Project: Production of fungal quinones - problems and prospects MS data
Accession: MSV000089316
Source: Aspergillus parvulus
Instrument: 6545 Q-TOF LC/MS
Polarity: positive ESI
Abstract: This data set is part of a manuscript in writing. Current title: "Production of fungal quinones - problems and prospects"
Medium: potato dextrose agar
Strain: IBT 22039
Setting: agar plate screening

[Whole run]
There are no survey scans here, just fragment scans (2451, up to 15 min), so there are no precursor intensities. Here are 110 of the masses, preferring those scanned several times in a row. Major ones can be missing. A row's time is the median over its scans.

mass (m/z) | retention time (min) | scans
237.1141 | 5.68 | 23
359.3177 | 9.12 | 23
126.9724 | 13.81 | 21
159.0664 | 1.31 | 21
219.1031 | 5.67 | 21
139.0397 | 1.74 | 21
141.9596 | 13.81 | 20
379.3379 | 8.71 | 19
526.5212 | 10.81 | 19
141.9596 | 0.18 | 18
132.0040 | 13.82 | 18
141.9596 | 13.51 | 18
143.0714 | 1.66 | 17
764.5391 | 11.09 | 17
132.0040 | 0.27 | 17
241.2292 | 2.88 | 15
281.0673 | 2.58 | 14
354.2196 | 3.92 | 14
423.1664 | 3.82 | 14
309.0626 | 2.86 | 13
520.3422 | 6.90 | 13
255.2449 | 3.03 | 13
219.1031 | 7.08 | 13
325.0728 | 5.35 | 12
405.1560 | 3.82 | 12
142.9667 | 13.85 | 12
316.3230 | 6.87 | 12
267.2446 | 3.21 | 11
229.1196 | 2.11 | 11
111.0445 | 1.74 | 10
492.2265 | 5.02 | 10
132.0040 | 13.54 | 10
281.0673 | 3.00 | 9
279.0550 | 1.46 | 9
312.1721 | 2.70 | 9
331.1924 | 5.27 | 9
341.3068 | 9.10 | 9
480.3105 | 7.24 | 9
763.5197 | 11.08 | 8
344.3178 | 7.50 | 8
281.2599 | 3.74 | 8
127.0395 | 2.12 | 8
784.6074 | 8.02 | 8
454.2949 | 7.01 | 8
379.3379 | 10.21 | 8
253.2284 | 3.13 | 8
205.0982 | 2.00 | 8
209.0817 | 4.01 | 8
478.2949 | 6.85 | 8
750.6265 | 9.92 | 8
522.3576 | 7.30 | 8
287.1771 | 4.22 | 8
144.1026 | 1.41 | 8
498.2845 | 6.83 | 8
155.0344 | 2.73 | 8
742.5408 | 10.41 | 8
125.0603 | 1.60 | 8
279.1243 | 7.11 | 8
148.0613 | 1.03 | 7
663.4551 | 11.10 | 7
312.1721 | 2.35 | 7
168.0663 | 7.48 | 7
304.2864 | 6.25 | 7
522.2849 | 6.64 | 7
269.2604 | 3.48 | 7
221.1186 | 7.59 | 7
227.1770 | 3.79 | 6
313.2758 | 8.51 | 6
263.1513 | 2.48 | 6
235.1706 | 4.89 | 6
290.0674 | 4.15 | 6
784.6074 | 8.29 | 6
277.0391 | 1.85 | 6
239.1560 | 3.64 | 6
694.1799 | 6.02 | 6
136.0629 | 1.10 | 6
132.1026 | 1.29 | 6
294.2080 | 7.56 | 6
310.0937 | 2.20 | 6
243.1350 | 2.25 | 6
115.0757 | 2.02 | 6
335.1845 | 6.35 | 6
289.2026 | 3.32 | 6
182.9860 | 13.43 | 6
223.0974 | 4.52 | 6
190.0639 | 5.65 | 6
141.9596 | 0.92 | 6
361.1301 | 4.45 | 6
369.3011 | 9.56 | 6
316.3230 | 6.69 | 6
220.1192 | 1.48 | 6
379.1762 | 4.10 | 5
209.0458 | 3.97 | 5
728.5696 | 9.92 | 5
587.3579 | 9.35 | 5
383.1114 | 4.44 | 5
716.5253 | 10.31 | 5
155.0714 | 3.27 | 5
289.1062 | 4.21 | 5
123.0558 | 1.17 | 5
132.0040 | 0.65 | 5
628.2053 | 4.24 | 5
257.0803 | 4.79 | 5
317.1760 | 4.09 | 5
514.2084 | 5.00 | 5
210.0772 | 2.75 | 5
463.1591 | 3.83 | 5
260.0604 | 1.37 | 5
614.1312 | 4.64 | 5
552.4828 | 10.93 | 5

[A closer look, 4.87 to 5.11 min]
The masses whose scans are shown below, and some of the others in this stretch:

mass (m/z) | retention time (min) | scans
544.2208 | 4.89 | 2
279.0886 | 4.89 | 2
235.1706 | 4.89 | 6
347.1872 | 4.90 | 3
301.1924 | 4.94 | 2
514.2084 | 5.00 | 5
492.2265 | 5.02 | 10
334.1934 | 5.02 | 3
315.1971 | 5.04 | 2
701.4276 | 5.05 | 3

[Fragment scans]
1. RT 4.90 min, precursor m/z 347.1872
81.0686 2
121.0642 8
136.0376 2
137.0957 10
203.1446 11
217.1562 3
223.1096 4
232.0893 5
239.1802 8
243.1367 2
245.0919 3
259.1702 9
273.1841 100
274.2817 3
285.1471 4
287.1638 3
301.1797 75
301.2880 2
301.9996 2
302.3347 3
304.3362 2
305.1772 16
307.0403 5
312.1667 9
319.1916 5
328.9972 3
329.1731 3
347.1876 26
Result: Likely formula C20H26O5 ([M+H]+, ion C20H27O5+).
Peak assignments: 285.1471 C18H21O3+ (C2H6O2 lost); 273.1841 C18H25O2+ (C2H2O3 lost); 137.0957 C9H13O+; 121.0642 C8H9O+

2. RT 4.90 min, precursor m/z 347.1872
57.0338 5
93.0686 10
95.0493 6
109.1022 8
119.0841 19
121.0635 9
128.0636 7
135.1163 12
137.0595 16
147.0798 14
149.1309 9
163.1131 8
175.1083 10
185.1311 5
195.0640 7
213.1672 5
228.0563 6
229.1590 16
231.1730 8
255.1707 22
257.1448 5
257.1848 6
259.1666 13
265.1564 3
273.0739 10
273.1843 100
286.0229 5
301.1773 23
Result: Likely formula C20H26O5 ([M+H]+, ion C20H27O5+).
Peak assignments: 301.1773 C19H25O3+ (CH2O2 lost); 273.1843 C18H25O2+ (C2H2O3 lost); 259.1666 C17H23O2+ (C3H4O3 lost); 231.1730 C16H23O+ (C4H4O4 lost); 195.0640 C10H11O4+ (C10H16O lost); 185.1311 C14H17+ (C6H10O5 lost); 149.1309 C11H17+ (C9H10O5 lost); 147.0798 C10H11O+; 137.0595 C8H9O2+; 135.1163 C10H15+; 121.0635 C8H9O+; 119.0841 C9H11+; 95.0493 C6H7O+; 93.0686 C7H9+; 57.0338 C3H5O+

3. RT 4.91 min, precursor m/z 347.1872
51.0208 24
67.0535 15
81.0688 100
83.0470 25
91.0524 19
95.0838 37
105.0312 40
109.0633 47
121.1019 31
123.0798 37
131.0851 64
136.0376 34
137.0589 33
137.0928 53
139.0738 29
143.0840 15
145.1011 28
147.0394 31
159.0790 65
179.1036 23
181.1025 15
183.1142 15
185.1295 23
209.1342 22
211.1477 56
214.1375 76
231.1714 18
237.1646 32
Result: Likely formula C20H26O5 ([M+H]+, ion C20H27O5+).
Peak assignments: 231.1714 C16H23O+ (C4H4O4 lost); 211.1477 C16H19+ (C4H8O5 lost); 159.0790 C11H11O+ (C9H16O4 lost); 145.1011 C11H13+; 143.0840 C11H11+; 139.0738 C8H11O2+; 137.0589 C8H9O2+; 131.0851 C10H11+; 123.0798 C8H11O+; 109.0633 C7H9O+; 95.0838 C7H11+; 81.0688 C6H9+; 67.0535 C5H7+

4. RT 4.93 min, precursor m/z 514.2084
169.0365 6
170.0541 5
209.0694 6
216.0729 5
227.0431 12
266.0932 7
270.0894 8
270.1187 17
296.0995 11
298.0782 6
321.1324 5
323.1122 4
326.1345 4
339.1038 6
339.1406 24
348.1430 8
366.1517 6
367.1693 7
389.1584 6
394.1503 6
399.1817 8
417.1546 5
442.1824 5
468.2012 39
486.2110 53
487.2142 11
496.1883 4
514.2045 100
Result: Likely formula C26H29N5O5 ([M+Na]+, ion C26H29N5NaO5+). Another ion of the same compound would help confirm this.
Peak assignments: 514.2045 C26H29N5NaO5+ (precursor); 417.1546 C23H21N4O4+ (C3H8NNaO lost); 367.1693 C18H24N4NaO3+ (C8H5NO2 lost); 339.1038 C15H16N4NaO4+ (C11H13NO lost); 270.0894 C19H12NO+; 227.0431 C12H7N2O3+; 216.0729 C9H11N3NaO2+; 209.0694 C13H9N2O+; 170.0541 C6H8N3O3+; 169.0365 C8H6N2NaO+

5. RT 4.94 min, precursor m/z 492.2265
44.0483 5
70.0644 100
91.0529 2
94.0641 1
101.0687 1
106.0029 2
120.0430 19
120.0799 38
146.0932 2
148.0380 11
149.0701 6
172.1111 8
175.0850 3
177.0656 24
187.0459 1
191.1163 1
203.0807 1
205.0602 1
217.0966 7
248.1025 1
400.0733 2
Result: Comes out with scan 4, and together they fit one molecule, C26H29N5O5, as [M+Na]+ there and [M+H]+ here. That would make the ion C26H30N5O5+.
Peak assignments: 217.0966 C12H13N2O2+; 177.0656 C9H9N2O2+; 172.1111 C12H14N+; 149.0701 C8H9N2O+; 148.0380 C8H6NO2+; 120.0799 C8H10N+; 120.0430 C7H6NO+; 70.0644 C4H8N+; 44.0483 C2H6N+

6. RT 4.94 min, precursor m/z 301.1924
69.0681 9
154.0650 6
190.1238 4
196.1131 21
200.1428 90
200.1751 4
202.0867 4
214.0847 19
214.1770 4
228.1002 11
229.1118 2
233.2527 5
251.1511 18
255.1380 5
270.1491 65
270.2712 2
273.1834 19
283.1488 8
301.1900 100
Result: Ion formula probably C18H25N2O2+.
Peak assignments: 301.1900 C18H25N2O2+ (precursor); 251.1511 C17H19N2+; 228.1002 C14H14NO2+ (C4H11N lost); 214.0847 C13H12NO2+ (C5H13N lost); 200.1428 C14H18N+ (C4H7NO2 lost)

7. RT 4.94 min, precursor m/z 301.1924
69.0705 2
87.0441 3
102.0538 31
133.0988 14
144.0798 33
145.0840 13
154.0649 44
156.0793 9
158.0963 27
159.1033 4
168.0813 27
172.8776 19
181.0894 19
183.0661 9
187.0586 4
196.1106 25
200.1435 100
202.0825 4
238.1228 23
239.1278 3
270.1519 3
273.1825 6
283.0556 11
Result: Ion formula probably C18H25N2O2+.

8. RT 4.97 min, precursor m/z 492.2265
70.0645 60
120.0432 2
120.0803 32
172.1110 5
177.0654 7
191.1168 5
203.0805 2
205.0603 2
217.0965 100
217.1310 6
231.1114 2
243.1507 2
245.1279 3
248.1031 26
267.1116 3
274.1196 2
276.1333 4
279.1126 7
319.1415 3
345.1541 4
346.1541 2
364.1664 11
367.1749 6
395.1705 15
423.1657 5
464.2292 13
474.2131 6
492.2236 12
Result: Elutes with scan 4, and together they fit one molecule, C26H29N5O5, as [M+Na]+ there and [M+H]+ here. That would make the ion C26H30N5O5+.
Peak assignments: 492.2236 C26H30N5O5+ (precursor); 474.2131 C26H28N5O4+ (H2O lost); 367.1749 C20H23N4O3+ (C6H7NO2 lost); 345.1541 C17H21N4O4+ (C9H9NO lost); 276.1333 C14H18N3O3+; 217.1310 C13H17N2O+; 217.0965 C12H13N2O2+; 191.1168 C11H15N2O+; 177.0654 C9H9N2O2+; 172.1110 C12H14N+; 120.0803 C8H10N+; 70.0645 C4H8N+
Chance of each structure for C26H29N5O5 [M+H]+: CC1NC(=O)CNC(=O)c2ccccc2NC(=O)C2CCCN2C(=O)C(Cc2ccccc2)NC1=O (in silico) (16%); other (84%)

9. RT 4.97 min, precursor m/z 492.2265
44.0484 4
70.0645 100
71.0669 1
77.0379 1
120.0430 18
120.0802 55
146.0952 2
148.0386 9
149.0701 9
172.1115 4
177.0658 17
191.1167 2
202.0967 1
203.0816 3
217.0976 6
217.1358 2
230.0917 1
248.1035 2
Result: Elutes with scan 4, and together they fit one molecule, C26H29N5O5, as [M+Na]+ there and [M+H]+ here. That would make the ion C26H30N5O5+.
Peak assignments: 172.1115 C12H14N+; 149.0701 C8H9N2O+; 148.0386 C8H6NO2+; 120.0802 C8H10N+; 120.0430 C7H6NO+; 70.0645 C4H8N+

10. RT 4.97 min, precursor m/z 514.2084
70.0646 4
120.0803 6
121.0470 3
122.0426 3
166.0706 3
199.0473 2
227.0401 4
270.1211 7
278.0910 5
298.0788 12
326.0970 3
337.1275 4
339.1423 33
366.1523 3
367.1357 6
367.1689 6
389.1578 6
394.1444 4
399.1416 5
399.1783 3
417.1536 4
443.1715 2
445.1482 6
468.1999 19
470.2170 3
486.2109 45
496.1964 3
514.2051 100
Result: Likely formula C26H29N5O5 ([M+Na]+, ion C26H29N5NaO5+). Another ion of the same compound would help confirm this.
Peak assignments: 514.2051 C26H29N5NaO5+ (precursor); 468.1999 C25H27N5NaO3+ (CH2O2 lost); 445.1482 C24H21N4O5+; 417.1536 C23H21N4O4+ (C3H8NNaO lost); 394.1444 C18H21N5NaO4+ (C8H8O lost); 270.1211 C15H16N3O2+; 120.0803 C8H10N+; 70.0646 C4H8N+

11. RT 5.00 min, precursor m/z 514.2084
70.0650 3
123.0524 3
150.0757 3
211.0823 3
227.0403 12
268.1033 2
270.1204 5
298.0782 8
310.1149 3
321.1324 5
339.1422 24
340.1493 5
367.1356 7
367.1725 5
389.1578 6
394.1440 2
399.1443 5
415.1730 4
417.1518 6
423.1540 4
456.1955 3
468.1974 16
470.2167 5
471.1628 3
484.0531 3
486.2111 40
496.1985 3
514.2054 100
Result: Likely formula C26H29N5O5 ([M+Na]+, ion C26H29N5NaO5+). Another ion of the same compound would help confirm this.
Peak assignments: 514.2054 C26H29N5NaO5+ (precursor); 471.1628 C24H24N4NaO5+ (C2H5N lost); 468.1974 C25H27N5NaO3+ (CH2O2 lost); 456.1955 C24H27N5NaO3+ (C2H2O2 lost); 394.1440 C18H21N5NaO4+ (C8H8O lost); 123.0524 C4H8N2NaO+; 70.0650 C4H8N+

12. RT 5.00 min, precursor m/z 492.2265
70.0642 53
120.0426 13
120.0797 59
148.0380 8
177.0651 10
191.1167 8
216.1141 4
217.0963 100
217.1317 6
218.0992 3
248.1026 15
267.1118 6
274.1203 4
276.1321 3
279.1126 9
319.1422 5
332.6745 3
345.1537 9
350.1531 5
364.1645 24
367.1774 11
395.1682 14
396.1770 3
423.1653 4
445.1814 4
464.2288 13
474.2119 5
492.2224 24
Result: Comes out with scan 4, and the two masses fit one molecule, C26H29N5O5, as [M+Na]+ there and [M+H]+ here. That would make the ion C26H30N5O5+.
Peak assignments: 492.2224 C26H30N5O5+ (precursor); 474.2119 C26H28N5O4+ (H2O lost); 464.2288 C25H30N5O4+ (CO lost); 395.1682 C21H23N4O4+ (C5H7NO lost); 367.1774 C25H23N2O+ (CH7N3O4 lost); 345.1537 C17H21N4O4+ (C9H9NO lost); 319.1422 C20H19N2O2+ (C6H11N3O3 lost); 267.1118 C16H15N2O2+; 217.1317 C13H17N2O+; 217.0963 C12H13N2O2+; 191.1167 C11H15N2O+; 177.0651 C9H9N2O2+; 148.0380 C8H6NO2+; 120.0797 C8H10N+; 120.0426 C7H6NO+; 70.0642 C4H8N+
Chance of each structure for C26H29N5O5 [M+H]+: CC1NC(=O)CNC(=O)c2ccccc2NC(=O)C2CCCN2C(=O)C(Cc2ccccc2)NC1=O (in silico) (16%); other (84%)

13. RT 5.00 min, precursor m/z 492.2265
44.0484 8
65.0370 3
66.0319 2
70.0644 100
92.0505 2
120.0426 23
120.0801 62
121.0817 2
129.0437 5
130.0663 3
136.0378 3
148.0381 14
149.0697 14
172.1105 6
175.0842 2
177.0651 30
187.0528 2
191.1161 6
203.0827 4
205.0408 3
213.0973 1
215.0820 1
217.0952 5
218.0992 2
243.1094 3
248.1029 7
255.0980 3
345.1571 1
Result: Comes out with scan 4, and the two masses fit one molecule, C26H29N5O5, as [M+Na]+ there and [M+H]+ here. That would make the ion C26H30N5O5+.
Peak assignments: 217.0952 C12H13N2O2+; 191.1161 C11H15N2O+; 177.0651 C9H9N2O2+; 172.1105 C12H14N+; 149.0697 C8H9N2O+; 148.0381 C8H6NO2+; 129.0437 C8H5N2+; 120.0801 C8H10N+; 120.0426 C7H6NO+; 70.0644 C4H8N+; 44.0484 C2H6N+

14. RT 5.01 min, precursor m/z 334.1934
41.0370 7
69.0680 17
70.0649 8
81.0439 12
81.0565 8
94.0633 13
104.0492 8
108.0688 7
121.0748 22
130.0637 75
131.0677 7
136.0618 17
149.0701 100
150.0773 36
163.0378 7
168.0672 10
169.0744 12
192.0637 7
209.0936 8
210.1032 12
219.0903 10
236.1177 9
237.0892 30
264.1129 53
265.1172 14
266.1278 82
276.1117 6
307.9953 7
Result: Ion formula probably C21H24N3O+. A better scan would help confirm this.
Peak assignments: 276.1117 C17H14N3O+ (C4H10 lost); 266.1278 C16H16N3O+ (C5H8 lost); 264.1129 C16H14N3O+ (C5H10 lost); 237.0892 C14H11N3O+•; 219.0903 C15H11N2+ (C6H13NO lost); 210.1032 C15H14O+•; 209.0936 C15H13O+ (C6H11N3 lost); 169.0744 C11H9N2+ (C10H15NO lost); 150.0773 C8H10N2O+•; 149.0701 C8H9N2O+ (C13H15N lost); 136.0618 C7H8N2O+•; 130.0637 C9H8N+; 121.0748 C7H9N2+; 104.0492 C7H6N+; 81.0439 C4H5N2+; 70.0649 C4H8N+

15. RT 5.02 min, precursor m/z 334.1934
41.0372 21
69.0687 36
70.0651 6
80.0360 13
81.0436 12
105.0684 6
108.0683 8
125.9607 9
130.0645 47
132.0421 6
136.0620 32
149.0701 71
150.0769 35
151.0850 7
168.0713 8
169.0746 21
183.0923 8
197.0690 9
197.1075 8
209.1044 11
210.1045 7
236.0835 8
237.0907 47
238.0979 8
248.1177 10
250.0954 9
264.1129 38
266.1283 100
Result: Precursor loses C5H8 to 266.1283. By mass alone: 130.0645 C9H8N+, 105.0684 C8H9+, 81.0436 C4H5N2+, 70.0651 C4H8N+, 69.0687 C5H9+. Commonly read as 130.0645 (indole methylene), though other structures fit.

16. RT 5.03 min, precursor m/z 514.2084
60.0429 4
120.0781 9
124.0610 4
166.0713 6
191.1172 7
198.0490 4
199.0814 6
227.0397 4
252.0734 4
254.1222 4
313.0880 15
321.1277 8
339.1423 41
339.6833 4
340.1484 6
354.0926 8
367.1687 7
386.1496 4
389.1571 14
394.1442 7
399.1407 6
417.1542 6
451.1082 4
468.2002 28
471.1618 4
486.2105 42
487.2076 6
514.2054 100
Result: Likely formula C26H29N5O5 ([M+Na]+, ion C26H29N5NaO5+). Another ion of the same compound would help confirm this.
Peak assignments: 514.2054 C26H29N5NaO5+ (precursor); 486.2105 C25H29N5NaO4+ (CO lost); 471.1618 C24H24N4NaO5+ (C2H5N lost); 468.2002 C25H27N5NaO3+ (CH2O2 lost); 417.1542 C23H21N4O4+ (C3H8NNaO lost); 394.1442 C18H21N5NaO4+ (C8H8O lost); 354.0926 C18H13N5NaO2+ (C8H16O3 lost); 313.0880 C13H14N4NaO4+; 254.1222 C10H16N5O3+; 199.0814 C7H11N4O3+; 198.0490 C7H8N3O4+; 191.1172 C11H15N2O+; 166.0713 C6H8N5O+; 120.0781 C6H11NNa+

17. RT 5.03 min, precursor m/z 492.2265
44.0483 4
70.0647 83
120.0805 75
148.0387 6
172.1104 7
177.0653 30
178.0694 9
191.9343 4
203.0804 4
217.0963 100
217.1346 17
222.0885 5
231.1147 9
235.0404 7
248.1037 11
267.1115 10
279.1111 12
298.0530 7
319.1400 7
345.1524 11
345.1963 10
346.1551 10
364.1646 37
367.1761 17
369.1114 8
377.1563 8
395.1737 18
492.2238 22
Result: Comes out with scan 4, and the two masses fit one molecule, C26H29N5O5, as [M+Na]+ there and [M+H]+ here. So this ion is probably C26H30N5O5+.
Peak assignments: 492.2238 C26H30N5O5+ (precursor); 395.1737 C24H21N5O+•; 377.1563 C21H21N4O3+ (C5H9NO2 lost); 345.1524 C17H21N4O4+ (C9H9NO lost); 298.0530 C13H8N5O4+ (C13H22O lost); 279.1111 C17H15N2O2+; 267.1115 C16H15N2O2+; 231.1147 C18H15+; 217.0963 C12H13N2O2+; 203.0804 C11H11N2O2+; 177.0653 C9H9N2O2+; 172.1104 C12H14N+; 148.0387 C8H6NO2+; 120.0805 C8H10N+; 70.0647 C4H8N+; 44.0483 C2H6N+
Chance of each structure for C26H29N5O5 [M+H]+: CC1NC(=O)CNC(=O)c2ccccc2NC(=O)C2CCCN2C(=O)C(Cc2ccccc2)NC1=O (in silico) (16%); other (84%)

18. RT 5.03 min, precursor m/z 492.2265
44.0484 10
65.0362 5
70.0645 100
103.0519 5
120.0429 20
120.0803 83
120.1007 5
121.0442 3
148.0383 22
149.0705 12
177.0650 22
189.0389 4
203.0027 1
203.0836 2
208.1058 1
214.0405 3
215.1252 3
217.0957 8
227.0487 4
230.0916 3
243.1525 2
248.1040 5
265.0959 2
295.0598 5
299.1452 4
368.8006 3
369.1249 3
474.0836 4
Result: Comes out with scan 4, and the two masses fit one molecule, C26H29N5O5, as [M+Na]+ there and [M+H]+ here. The ion is then C26H30N5O5+.
Peak assignments: 295.0598 C17H11O5+ (C9H19N5 lost); 217.0957 C12H13N2O2+; 189.0389 C8H5N4O2+; 177.0650 C9H9N2O2+; 149.0705 C8H9N2O+; 148.0383 C8H6NO2+; 120.1007 C5H14NO2+; 120.0803 C8H10N+; 120.0429 C7H6NO+; 70.0645 C4H8N+; 44.0484 C2H6N+

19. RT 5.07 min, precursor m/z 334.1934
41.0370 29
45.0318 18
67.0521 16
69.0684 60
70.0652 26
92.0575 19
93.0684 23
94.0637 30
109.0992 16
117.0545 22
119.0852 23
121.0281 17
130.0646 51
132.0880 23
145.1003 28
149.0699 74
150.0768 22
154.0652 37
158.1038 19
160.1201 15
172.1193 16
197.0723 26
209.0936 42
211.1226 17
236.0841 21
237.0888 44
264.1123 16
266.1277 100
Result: Precursor loses C5H8 to 266.1277. Ranked ion formulas (unconfirmed): C21H24N3O+, score 0.76. Top candidate: [M+H]+ of C21H23N3O. If C21H24N3O+: fragment formulas: 266.1277 C16H16N3O+, 264.1123 C16H14N3O+, 211.1226 C14H15N2+, 209.0936 C15H13O+, 149.0699 C8H9N2O+, 145.1003 C11H13+, 130.0646 C9H8N+, 119.0852 C9H11+, 94.0637 C6H8N+, 93.0684 C7H9+, 70.0652 C4H8N+, 69.0684 C5H9+.

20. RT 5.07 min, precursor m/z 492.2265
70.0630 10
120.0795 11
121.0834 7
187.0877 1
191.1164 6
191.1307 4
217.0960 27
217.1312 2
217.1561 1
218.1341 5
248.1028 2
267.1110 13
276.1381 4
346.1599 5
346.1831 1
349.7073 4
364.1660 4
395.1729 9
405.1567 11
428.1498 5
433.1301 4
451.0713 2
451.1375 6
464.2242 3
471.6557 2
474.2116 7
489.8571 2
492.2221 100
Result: Elutes with scan 4, and the two masses fit one molecule, C26H29N5O5, as [M+Na]+ there and [M+H]+ here. The ion is then C26H30N5O5+.
Peak assignments: 492.2221 C26H30N5O5+ (precursor); 474.2116 C26H28N5O4+ (H2O lost); 464.2242 C25H30N5O4+ (CO lost); 395.1729 C24H21N5O+•; 346.1831 C17H24N5O3+ (C9H6O2 lost); 346.1599 C17H22N4O4+•; 267.1110 C16H15N2O2+; 217.1312 C13H17N2O+; 217.0960 C12H13N2O2+; 191.1164 C11H15N2O+; 120.0795 C8H10N+
Chance of each structure for C26H29N5O5 [M+H]+: Versicotide F, CC1NC(=O)c2ccccc2NC(=O)C(C)N(C)C(=O)c2ccccc2NC(=O)C2CCCN2C1=O (17%); Versicotide E, CC1NC(=O)c2ccccc2NC(=O)C2CCCN2C(=O)c2ccccc2NC(=O)C(C)N(C)C1=O (5%); other (78%)

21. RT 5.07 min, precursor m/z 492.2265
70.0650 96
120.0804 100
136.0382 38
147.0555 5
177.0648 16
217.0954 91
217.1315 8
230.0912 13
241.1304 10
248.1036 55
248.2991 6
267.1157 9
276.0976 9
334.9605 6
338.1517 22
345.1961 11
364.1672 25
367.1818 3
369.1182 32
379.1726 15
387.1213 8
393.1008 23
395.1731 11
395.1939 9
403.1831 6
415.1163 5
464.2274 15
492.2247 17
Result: Elutes with scan 4, and together they fit one molecule, C26H29N5O5, as [M+Na]+ there and [M+H]+ here. That would make the ion C26H30N5O5+.
Peak assignments: 492.2247 C26H30N5O5+ (precursor); 464.2274 C25H30N5O4+ (CO lost); 395.1939 C23H27N2O4+ (C3H3N3O lost); 395.1731 C24H21N5O+•; 379.1726 C21H23N4O3+ (C5H7NO2 lost); 369.1182 C18H17N4O5+ (C8H13N lost); 364.1672 C24H20N4+•; 338.1517 C24H20NO+ (C2H10N4O4 lost); 267.1157 C21H15+; 230.0912 C12H12N3O2+; 217.1315 C13H17N2O+; 217.0954 C12H13N2O2+; 177.0648 C9H9N2O2+; 136.0382 C7H6NO2+; 120.0804 C8H10N+; 70.0650 C4H8N+
Chance of each structure for C26H29N5O5 [M+H]+: CC1NC(=O)CNC(=O)c2ccccc2NC(=O)C2CCCN2C(=O)C(Cc2ccccc2)NC1=O (in silico) (16%); other (84%)

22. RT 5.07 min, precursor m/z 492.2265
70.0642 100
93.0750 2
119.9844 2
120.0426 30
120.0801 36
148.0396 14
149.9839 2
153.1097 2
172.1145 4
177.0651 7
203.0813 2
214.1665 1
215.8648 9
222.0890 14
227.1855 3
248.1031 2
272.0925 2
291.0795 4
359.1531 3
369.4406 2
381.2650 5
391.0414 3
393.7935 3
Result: Appears at about the same time as scan 4, and the two masses fit one molecule, C26H29N5O5, as [M+Na]+ there and [M+H]+ here. That would make the ion C26H30N5O5+.
Peak assignments: 222.0890 C15H12NO+; 177.0651 C9H9N2O2+; 120.0801 C8H10N+; 120.0426 C7H6NO+; 70.0642 C4H8N+

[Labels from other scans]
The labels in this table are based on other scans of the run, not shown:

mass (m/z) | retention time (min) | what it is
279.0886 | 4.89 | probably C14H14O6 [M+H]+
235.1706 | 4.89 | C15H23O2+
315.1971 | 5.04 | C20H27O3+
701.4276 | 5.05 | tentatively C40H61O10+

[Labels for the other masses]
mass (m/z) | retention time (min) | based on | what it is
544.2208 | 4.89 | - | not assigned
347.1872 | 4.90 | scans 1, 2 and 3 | probably C20H26O5 [M+H]+
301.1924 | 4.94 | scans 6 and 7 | tentatively C18H25N2O2+
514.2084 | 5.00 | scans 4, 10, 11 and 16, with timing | probably [M+Na]+ of the molecule that gives 492.2265 (C26H29N5O5)
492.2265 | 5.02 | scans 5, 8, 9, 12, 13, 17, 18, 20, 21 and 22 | probably C26H29N5O5 [M+H]+
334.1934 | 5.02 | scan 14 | tentatively C21H24N3O+

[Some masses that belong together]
- At 5.02 min, 2 masses probably come from one molecule, C26H29N5O5: 492.2265 [M+H]+ and 514.2084 [M+Na]+.